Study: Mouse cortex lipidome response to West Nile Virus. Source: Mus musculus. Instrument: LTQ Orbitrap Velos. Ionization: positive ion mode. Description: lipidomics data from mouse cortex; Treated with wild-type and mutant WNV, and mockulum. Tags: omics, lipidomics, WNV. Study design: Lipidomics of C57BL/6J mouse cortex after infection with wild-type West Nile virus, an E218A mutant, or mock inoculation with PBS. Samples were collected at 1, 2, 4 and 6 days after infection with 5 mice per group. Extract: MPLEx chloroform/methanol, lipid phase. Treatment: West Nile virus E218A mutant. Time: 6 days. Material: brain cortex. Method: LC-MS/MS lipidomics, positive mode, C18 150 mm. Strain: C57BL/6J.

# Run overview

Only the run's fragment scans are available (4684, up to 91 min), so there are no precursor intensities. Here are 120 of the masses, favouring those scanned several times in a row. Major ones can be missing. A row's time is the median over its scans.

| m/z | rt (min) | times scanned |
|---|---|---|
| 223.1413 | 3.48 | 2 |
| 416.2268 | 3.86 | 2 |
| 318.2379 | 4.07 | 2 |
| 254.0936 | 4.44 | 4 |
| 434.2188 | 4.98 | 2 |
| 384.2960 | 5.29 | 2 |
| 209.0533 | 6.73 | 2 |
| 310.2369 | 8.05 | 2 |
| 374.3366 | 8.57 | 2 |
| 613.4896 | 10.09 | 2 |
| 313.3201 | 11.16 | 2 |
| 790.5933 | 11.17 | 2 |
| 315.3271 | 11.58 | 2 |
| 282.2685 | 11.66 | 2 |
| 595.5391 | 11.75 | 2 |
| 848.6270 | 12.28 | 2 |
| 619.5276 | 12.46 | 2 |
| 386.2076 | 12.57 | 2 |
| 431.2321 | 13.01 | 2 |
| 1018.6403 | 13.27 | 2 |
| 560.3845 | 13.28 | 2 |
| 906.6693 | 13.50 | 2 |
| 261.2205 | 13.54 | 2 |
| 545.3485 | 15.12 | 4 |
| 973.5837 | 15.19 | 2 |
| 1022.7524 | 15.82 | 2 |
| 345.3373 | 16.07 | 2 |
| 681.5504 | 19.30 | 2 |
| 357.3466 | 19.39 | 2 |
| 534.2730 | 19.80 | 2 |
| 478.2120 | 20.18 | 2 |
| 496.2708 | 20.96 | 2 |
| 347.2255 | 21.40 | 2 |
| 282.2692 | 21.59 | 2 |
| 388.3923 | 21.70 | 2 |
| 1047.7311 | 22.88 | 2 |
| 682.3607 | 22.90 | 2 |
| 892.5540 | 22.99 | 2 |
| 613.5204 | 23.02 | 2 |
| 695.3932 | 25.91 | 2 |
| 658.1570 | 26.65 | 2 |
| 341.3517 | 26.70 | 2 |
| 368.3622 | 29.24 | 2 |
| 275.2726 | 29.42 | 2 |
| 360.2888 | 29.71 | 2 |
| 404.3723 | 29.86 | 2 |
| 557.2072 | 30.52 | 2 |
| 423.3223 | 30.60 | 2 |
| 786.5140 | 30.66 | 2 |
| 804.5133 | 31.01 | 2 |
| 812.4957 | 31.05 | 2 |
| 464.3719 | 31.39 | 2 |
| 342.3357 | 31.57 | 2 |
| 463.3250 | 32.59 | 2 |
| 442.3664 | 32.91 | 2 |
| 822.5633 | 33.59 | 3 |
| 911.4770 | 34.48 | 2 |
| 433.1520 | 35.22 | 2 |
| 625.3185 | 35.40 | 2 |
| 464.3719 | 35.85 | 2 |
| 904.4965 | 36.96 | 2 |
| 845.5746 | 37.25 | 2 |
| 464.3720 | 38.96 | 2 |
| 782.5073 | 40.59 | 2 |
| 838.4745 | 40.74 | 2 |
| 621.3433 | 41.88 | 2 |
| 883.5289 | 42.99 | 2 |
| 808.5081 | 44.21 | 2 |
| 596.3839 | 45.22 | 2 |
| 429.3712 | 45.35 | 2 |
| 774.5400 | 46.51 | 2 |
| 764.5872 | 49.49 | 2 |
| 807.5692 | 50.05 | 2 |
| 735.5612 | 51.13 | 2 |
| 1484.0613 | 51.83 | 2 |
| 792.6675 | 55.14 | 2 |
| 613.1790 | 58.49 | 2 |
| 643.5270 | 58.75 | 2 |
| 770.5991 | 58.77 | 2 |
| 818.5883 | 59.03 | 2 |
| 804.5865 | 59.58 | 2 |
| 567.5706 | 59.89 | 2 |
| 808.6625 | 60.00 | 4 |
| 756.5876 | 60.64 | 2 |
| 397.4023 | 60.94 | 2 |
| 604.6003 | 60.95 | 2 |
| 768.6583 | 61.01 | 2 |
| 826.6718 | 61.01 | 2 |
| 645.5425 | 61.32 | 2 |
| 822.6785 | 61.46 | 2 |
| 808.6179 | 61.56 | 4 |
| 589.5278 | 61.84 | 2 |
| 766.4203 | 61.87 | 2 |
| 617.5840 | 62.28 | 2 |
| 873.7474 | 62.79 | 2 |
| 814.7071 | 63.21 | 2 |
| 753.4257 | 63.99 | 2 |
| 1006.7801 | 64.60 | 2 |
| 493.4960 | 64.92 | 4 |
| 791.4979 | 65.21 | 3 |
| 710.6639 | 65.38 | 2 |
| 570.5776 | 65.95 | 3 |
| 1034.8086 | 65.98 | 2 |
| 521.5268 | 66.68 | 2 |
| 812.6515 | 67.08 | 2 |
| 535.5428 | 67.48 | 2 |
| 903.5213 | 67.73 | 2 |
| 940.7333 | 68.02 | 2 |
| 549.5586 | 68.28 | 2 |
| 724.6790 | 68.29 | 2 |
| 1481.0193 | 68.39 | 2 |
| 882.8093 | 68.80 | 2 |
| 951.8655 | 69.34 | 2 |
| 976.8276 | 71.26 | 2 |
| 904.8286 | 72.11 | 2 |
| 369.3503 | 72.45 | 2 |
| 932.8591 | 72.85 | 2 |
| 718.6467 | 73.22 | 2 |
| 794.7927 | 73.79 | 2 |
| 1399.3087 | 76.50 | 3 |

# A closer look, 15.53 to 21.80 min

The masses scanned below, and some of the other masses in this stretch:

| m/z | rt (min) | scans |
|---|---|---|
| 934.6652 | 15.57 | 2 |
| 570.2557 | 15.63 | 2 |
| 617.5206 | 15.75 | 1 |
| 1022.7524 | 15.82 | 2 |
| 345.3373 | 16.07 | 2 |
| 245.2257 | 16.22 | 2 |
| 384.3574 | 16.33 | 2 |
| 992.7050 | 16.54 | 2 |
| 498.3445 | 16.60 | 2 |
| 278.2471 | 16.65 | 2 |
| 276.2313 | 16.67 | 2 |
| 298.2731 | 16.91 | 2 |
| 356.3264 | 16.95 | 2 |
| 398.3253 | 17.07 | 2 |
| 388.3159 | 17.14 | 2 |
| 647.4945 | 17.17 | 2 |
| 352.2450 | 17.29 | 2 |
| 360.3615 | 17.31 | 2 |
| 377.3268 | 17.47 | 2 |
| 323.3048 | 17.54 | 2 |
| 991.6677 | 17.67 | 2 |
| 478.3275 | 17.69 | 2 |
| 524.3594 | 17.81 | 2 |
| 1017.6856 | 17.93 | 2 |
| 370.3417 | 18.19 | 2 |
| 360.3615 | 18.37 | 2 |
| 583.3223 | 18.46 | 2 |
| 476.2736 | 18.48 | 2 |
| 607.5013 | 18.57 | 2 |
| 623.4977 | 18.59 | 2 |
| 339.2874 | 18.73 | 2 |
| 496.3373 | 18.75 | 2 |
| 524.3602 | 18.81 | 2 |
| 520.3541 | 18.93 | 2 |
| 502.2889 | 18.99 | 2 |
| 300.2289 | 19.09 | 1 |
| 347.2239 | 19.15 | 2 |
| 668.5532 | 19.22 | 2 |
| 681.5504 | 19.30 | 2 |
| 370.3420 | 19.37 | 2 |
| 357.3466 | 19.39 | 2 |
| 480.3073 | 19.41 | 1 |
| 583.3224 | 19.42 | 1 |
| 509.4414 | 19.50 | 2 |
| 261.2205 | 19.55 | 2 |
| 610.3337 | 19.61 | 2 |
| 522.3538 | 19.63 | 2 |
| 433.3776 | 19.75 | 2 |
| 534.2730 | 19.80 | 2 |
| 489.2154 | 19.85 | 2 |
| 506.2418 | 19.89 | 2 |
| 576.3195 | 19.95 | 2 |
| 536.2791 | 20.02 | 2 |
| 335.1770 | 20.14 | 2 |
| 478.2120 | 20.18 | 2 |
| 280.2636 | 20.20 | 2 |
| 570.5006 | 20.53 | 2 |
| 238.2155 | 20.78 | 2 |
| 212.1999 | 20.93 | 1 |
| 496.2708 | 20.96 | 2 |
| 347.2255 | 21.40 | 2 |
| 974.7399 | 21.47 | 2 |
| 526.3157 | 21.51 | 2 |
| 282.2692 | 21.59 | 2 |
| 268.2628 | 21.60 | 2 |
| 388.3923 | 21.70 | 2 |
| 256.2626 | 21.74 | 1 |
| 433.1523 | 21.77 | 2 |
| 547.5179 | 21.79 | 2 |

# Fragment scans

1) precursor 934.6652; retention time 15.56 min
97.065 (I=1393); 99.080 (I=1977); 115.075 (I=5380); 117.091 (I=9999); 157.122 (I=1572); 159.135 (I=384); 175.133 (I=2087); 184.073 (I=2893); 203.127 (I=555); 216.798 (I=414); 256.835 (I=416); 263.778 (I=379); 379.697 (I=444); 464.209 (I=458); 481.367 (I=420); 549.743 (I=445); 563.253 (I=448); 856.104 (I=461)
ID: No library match. No confident formula. Low-mass fragments fit 157.122 C9H17O2+, 117.091 C6H13O2+.

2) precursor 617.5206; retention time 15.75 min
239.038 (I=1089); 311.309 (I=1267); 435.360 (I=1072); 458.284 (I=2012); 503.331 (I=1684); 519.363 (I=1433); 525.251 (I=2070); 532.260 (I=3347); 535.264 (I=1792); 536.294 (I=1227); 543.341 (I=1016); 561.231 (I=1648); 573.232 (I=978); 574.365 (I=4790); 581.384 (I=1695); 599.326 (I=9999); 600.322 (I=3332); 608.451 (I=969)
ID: Ion formula C36H70N2NaO4+; adduct and structure open. Another ion of the same compound would help confirm this. Some main peaks are unassigned, so the spectrum may be mixed.

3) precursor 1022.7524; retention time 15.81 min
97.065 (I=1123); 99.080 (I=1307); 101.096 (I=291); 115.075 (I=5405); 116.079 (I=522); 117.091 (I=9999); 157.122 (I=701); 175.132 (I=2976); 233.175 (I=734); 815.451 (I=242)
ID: Tentatively CC(O)COC(C)COC(C)COC(C)COC(C)COC(C)COC(C)COC(C)COC(C)COC(C)COC(C)COC(C)COC(C)COC(C)COC(C)COC(C)COC(C)CO (C51H104O18, [M+NH4]+).
Assigned peaks: 97.065: C6H9O+ | 99.080: C6H11O+ | 115.075: C6H11O2+ | 117.091: C6H13O2+ | 157.122: C9H17O2+ | 175.132: C9H19O3+ | 233.175: C12H25O4+
Structure candidates for C51H104O18 [M+NH4]+, most likely first: CC(O)COC(C)COC(C)COC(C)COC(C)COC(C)COC(C)COC(C)COC(C)COC(C)COC(C)COC(C)COC(C)COC(C)COC(C)COC(C)COC(C)CO (0.59) | not listed (0.41)

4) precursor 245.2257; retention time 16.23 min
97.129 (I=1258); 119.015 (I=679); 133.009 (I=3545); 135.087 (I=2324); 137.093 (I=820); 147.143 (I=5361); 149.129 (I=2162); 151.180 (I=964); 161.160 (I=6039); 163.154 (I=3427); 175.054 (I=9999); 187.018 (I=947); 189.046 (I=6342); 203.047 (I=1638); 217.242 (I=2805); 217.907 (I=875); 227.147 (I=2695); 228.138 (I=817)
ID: Ion formula C18H29+; adduct and structure open. A better scan would help confirm this. Some main peaks are unassigned, so the spectrum may be mixed.

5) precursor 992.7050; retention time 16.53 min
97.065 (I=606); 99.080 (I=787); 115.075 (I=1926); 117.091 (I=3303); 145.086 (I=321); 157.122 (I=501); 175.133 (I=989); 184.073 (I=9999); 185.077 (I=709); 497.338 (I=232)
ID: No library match. No confident formula. Low-mass fragments fit 157.122 C9H17O2+, 117.091 C6H13O2+, 115.075 C6H11O2+, 97.065 C6H9O+.

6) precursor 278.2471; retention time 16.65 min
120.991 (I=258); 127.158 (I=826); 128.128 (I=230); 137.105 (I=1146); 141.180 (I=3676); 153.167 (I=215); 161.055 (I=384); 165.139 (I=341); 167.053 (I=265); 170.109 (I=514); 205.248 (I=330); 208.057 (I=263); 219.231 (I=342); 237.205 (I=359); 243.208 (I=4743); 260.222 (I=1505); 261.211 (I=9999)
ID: Ion formula C18H32NO+; adduct and structure open. A better scan would help confirm this.

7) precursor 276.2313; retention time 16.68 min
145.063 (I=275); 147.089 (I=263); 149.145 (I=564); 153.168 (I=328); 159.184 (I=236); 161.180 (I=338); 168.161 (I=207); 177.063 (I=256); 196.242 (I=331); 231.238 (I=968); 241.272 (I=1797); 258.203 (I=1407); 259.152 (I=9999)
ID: Ion formula C18H30NO+; adduct and structure open. A better scan would help confirm this. Some main peaks are unassigned, so the spectrum may be mixed.

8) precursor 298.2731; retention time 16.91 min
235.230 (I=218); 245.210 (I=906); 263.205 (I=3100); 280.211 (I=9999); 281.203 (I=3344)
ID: Tentative composition C18H36NO2+. Some main peaks are unassigned, so the spectrum may be mixed.

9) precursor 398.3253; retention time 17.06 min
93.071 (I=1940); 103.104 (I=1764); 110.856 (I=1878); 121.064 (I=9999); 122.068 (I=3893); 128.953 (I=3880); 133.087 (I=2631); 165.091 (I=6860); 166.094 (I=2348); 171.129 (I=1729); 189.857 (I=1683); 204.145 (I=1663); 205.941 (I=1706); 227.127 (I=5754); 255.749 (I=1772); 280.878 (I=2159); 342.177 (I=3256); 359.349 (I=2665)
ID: Tentative composition C23H44NO4+.

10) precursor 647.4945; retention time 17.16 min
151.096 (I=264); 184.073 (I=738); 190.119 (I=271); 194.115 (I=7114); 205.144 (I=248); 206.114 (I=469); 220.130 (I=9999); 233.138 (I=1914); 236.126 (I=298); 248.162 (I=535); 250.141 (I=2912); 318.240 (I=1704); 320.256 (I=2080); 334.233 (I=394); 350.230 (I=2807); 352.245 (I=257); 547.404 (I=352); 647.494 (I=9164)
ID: C36H68N2NaO6+; most likely C36H68N2O6 as [M+Na]+. No structure assigned.
Assigned peaks: 194.115: C9H17NNaO2+ | 206.114: C10H17NNaO2+ | 220.130: C11H19NNaO2+ | 233.138: C11H21O5+ | 248.162: C13H23NNaO2+ | 250.141: C12H21NNaO3+ | 318.240: C18H33NNaO2+ | 320.256: C18H35NNaO2+ | 350.230: C18H33NNaO4+ | 647.494: C36H68N2NaO6+ precursor

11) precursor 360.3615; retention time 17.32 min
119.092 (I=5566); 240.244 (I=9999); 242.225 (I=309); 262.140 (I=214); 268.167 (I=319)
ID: Ion formula C25H46N+; adduct and structure open. A better scan would help confirm this. Some main peaks are unassigned, so the spectrum may be mixed.

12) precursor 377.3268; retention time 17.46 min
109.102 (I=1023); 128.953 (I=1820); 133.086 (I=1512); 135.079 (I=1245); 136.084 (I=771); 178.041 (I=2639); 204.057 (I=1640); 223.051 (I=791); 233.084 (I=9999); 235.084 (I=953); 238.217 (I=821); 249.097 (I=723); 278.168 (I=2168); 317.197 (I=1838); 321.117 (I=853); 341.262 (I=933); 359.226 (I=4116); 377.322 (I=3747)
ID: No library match. No confident formula. Low-mass fragments fit 133.086 C6H13O3+, 109.102 C8H13+. Often a marker: 133.086 (polyethylene glycol unit); isomers are possible.

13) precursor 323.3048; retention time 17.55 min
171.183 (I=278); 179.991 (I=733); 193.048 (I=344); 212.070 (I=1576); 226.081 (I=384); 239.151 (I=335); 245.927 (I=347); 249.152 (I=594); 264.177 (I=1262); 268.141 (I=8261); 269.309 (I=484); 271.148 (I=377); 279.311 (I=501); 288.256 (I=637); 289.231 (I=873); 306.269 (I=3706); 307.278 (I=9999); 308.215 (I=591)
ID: Tentative composition C20H39N2O+. A better scan would help confirm this. Some main peaks are unassigned, so the spectrum may be mixed.

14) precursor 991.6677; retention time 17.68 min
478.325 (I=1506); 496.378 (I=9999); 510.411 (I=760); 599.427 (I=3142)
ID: Ion formula C48H101N2O14P2+; adduct and structure open. A better scan would help confirm this.
Assigned peaks: 599.427: C30H64O9P+

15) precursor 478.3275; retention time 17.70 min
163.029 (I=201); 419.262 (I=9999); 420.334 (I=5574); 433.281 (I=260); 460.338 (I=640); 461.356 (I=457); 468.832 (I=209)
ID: Ion formula C24H49NO6P+; adduct and structure open. A better scan would help confirm this.

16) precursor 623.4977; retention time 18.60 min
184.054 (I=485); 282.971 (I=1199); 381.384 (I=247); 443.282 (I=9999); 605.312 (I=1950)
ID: Tentative composition C36H67N2O6+. Another ion of the same compound would help confirm this. Some main peaks are unassigned, so the spectrum may be mixed.

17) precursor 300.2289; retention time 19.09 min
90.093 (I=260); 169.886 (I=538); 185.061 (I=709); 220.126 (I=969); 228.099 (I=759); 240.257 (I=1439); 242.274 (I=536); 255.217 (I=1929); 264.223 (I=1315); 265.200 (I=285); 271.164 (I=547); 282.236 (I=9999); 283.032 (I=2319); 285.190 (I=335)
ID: Ion formula C18H31NNaO+; adduct and structure open. Another ion of the same compound would help confirm this. Some main peaks are unassigned, so the spectrum may be mixed.

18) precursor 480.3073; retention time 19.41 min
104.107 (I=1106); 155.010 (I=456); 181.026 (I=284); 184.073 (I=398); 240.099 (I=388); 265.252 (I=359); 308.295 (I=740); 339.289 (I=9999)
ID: Level 3: LPE 18:1 | C23H46NO7P | [M+H]+.
Assigned peaks: 155.010: C3H8O5P+ | 308.295: C20H38NO+ | 339.289: C21H39O3+

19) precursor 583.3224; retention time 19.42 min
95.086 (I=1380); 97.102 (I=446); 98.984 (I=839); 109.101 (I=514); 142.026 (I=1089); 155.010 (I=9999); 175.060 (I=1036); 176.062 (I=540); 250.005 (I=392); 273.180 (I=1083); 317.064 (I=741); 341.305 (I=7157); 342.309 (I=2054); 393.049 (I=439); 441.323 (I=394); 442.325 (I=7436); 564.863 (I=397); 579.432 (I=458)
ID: Ion formula C27H52O11P+; adduct and structure open.
Assigned peaks: 95.086: C7H11+ | 97.102: C7H13+ | 98.984: H4O4P+ | 109.101: C8H13+ | 142.026: C6H6O4+• | 155.010: C3H8O5P+ | 175.060: C7H11O5+ | 341.305: C21H41O3+

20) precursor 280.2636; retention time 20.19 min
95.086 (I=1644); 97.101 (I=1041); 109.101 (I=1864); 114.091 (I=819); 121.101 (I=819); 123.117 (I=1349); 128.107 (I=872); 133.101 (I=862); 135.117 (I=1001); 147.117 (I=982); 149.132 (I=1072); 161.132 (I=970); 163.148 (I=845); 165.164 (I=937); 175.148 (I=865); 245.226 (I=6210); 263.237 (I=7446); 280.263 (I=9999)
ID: Tentatively the lipid FA 18:2 amide (C18H33NO, [M+H]+).
Assigned peaks: 95.086: C7H11+ | 97.101: C7H13+ | 109.101: C8H13+ | 114.091: C6H12NO+ | 121.101: C9H13+ | 123.117: C9H15+ | 128.107: C7H14NO+ | 133.101: C10H13+ | 135.117: C10H15+ | 147.117: C11H15+ | 149.132: C11H17+ | 163.148: C12H19+ | 165.164: C12H21+ | 245.226: C18H29+ (H2O + NH3 lost) | 263.237: C18H31O+ (NH3 lost) | 280.263: C18H34NO+ precursor

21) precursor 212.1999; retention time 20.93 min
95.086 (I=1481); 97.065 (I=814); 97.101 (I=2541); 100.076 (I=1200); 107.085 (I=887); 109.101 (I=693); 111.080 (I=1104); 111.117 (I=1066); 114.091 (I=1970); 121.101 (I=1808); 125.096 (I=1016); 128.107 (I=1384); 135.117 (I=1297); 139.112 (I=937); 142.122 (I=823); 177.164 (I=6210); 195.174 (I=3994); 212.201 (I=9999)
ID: Ion formula C13H26NO+; adduct and structure open.
Assigned peaks: 95.086: C7H11+ | 97.065: C6H9O+ | 97.101: C7H13+ | 100.076: C5H10NO+ | 107.085: C8H11+ | 109.101: C8H13+ | 111.080: C7H11O+ | 111.117: C8H15+ | 114.091: C6H12NO+ (C7H14 lost) | 125.096: C8H13O+ (C5H13N lost) | 128.107: C7H14NO+ (C6H12 lost) | 135.117: C10H15+ | 139.112: C9H15O+ (C4H11N lost) | 142.122: C8H16NO+ (C5H10 lost) | 177.164: C13H21+ (H2O + NH3 lost) | 195.174: C13H23O+ (NH3 lost) | 212.201: C13H26NO+ precursor

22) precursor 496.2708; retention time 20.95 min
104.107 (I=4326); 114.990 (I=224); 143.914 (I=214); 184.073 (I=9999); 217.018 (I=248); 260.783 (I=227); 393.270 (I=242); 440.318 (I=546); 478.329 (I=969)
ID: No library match. Candidate ion formulas, none certain: C26H42NO6S+ 0.31. Low-mass fragments fit 104.107 C5H14NO+. Often a marker: 104.107 (choline); isomers are possible.

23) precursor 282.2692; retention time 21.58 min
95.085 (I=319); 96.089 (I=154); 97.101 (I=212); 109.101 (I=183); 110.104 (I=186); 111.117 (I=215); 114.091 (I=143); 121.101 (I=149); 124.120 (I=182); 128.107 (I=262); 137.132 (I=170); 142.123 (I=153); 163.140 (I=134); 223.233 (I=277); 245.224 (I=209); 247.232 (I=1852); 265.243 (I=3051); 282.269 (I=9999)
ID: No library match. No confident formula. Mass differences fit NH3 to 265.243.

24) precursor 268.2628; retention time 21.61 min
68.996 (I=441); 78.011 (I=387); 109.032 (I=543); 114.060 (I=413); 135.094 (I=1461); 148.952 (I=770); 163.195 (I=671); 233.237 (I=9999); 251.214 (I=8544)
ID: Ion formula C17H34NO+; adduct and structure open. A better scan would help confirm this. Some main peaks are unassigned, so the spectrum may be mixed.

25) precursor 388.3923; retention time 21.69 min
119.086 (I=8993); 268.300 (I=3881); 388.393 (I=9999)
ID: Ion formula C27H50N+; adduct and structure open.
Assigned peaks: 119.086: C9H11+ | 268.300: C18H38N+ | 388.393: C27H50N+ precursor

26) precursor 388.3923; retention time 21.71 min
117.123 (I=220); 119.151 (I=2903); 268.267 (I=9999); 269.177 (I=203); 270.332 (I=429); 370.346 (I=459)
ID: Tentative composition C27H50N+. Some main peaks are unassigned, so the spectrum may be mixed.

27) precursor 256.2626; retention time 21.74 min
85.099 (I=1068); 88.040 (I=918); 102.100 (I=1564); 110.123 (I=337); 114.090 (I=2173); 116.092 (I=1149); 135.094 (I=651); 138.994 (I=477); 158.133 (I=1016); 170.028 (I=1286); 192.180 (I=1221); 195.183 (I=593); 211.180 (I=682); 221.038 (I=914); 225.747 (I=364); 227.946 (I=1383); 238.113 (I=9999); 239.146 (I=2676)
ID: Tentative composition C16H34NO+. Some main peaks are unassigned, so the spectrum may be mixed.

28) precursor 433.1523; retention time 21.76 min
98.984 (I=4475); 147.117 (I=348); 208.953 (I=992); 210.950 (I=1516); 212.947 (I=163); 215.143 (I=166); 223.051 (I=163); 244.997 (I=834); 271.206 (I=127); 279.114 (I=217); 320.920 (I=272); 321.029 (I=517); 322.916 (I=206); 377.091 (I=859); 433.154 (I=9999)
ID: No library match. No confident formula. Mass differences fit C4H8 to 377.091. Low-mass fragments fit 147.117 C11H15+.

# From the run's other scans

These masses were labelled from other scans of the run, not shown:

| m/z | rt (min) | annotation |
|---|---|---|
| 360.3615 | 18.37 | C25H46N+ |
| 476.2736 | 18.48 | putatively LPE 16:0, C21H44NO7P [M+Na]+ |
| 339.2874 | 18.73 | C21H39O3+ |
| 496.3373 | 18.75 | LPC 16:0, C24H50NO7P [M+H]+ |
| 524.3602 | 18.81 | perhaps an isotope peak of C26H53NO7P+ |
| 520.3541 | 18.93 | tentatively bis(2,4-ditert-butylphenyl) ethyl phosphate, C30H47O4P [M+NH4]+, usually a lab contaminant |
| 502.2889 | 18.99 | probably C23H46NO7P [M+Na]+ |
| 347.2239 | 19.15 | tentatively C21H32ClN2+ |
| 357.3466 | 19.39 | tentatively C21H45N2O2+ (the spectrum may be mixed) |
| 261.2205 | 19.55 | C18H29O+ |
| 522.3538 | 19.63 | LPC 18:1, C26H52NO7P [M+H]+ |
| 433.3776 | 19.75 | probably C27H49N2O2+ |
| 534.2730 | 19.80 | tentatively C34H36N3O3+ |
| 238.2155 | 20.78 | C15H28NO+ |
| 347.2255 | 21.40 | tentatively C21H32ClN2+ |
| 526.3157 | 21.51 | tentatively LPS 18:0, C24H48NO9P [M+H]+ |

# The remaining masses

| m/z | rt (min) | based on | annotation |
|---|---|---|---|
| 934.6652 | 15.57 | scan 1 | not assigned |
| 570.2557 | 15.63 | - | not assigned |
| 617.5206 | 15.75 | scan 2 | probably C36H70N2NaO4+ (the spectrum may be mixed) |
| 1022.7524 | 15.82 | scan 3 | tentatively CC(O)COC(C)COC(C)COC(C)COC(C)COC(C)COC(C)COC(C)COC(C)COC(C)COC(C)COC(C)COC(C)COC(C)COC(C)COC(C)COC(C)CO, C51H104O18 [M+NH4]+, usually a lab contaminant |
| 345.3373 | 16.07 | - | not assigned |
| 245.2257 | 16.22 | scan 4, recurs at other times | probably C18H29+ (the spectrum may be mixed) (perhaps background, or a peak's tail) |
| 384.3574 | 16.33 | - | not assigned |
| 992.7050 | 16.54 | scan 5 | not assigned |
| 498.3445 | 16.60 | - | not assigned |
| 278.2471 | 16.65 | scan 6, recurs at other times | probably C18H32NO+ (perhaps background, or a peak's tail) |
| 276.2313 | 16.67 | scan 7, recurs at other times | probably C18H30NO+ (the spectrum may be mixed) (perhaps background, or a peak's tail) |
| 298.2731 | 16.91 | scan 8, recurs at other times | tentatively C18H36NO2+ (the spectrum may be mixed) (perhaps background, or a peak's tail) |
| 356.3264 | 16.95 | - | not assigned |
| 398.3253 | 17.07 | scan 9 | tentatively C23H44NO4+ |
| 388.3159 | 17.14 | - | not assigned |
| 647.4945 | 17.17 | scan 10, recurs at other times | probably C36H68N2O6 [M+Na]+ (perhaps background, or a peak's tail) |
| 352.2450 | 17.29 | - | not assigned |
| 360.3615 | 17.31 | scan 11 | probably C25H46N+ (the spectrum may be mixed) |
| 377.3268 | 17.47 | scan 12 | not assigned |
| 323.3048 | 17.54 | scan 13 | tentatively C20H39N2O+ (the spectrum may be mixed) |
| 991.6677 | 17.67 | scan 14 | probably C48H101N2O14P2+ |
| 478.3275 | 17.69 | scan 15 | probably C24H49NO6P+ |
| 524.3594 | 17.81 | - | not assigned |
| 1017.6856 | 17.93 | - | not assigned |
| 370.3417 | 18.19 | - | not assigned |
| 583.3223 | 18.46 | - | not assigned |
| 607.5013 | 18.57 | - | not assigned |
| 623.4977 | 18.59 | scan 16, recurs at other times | tentatively C36H67N2O6+ (the spectrum may be mixed) (perhaps background, or a peak's tail) |
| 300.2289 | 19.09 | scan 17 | probably C18H31NNaO+ (the spectrum may be mixed) |
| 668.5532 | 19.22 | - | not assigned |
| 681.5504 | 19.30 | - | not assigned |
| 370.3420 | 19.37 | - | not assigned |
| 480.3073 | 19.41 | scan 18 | LPE 18:1, C23H46NO7P [M+H]+ |
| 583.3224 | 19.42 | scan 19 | C27H52O11P+ |
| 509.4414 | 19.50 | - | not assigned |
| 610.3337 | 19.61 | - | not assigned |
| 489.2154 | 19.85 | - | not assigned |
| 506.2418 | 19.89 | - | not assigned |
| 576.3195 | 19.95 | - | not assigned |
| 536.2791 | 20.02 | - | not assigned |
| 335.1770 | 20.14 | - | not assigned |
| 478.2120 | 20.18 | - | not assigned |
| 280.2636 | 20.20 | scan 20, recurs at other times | tentatively FA 18:2 amide, C18H33NO [M+H]+ (perhaps background, or a peak's tail) |
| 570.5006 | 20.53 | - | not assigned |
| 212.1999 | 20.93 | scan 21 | C13H26NO+ |
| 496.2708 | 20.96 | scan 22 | not assigned |
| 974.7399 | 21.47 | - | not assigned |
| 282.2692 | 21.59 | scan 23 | not assigned |
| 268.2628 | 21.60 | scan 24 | probably C17H34NO+ (the spectrum may be mixed) |
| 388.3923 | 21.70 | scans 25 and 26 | C27H50N+ |
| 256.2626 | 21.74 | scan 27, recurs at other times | tentatively C16H34NO+ (the spectrum may be mixed) (perhaps background, or a peak's tail) |
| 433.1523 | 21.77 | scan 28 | not assigned |
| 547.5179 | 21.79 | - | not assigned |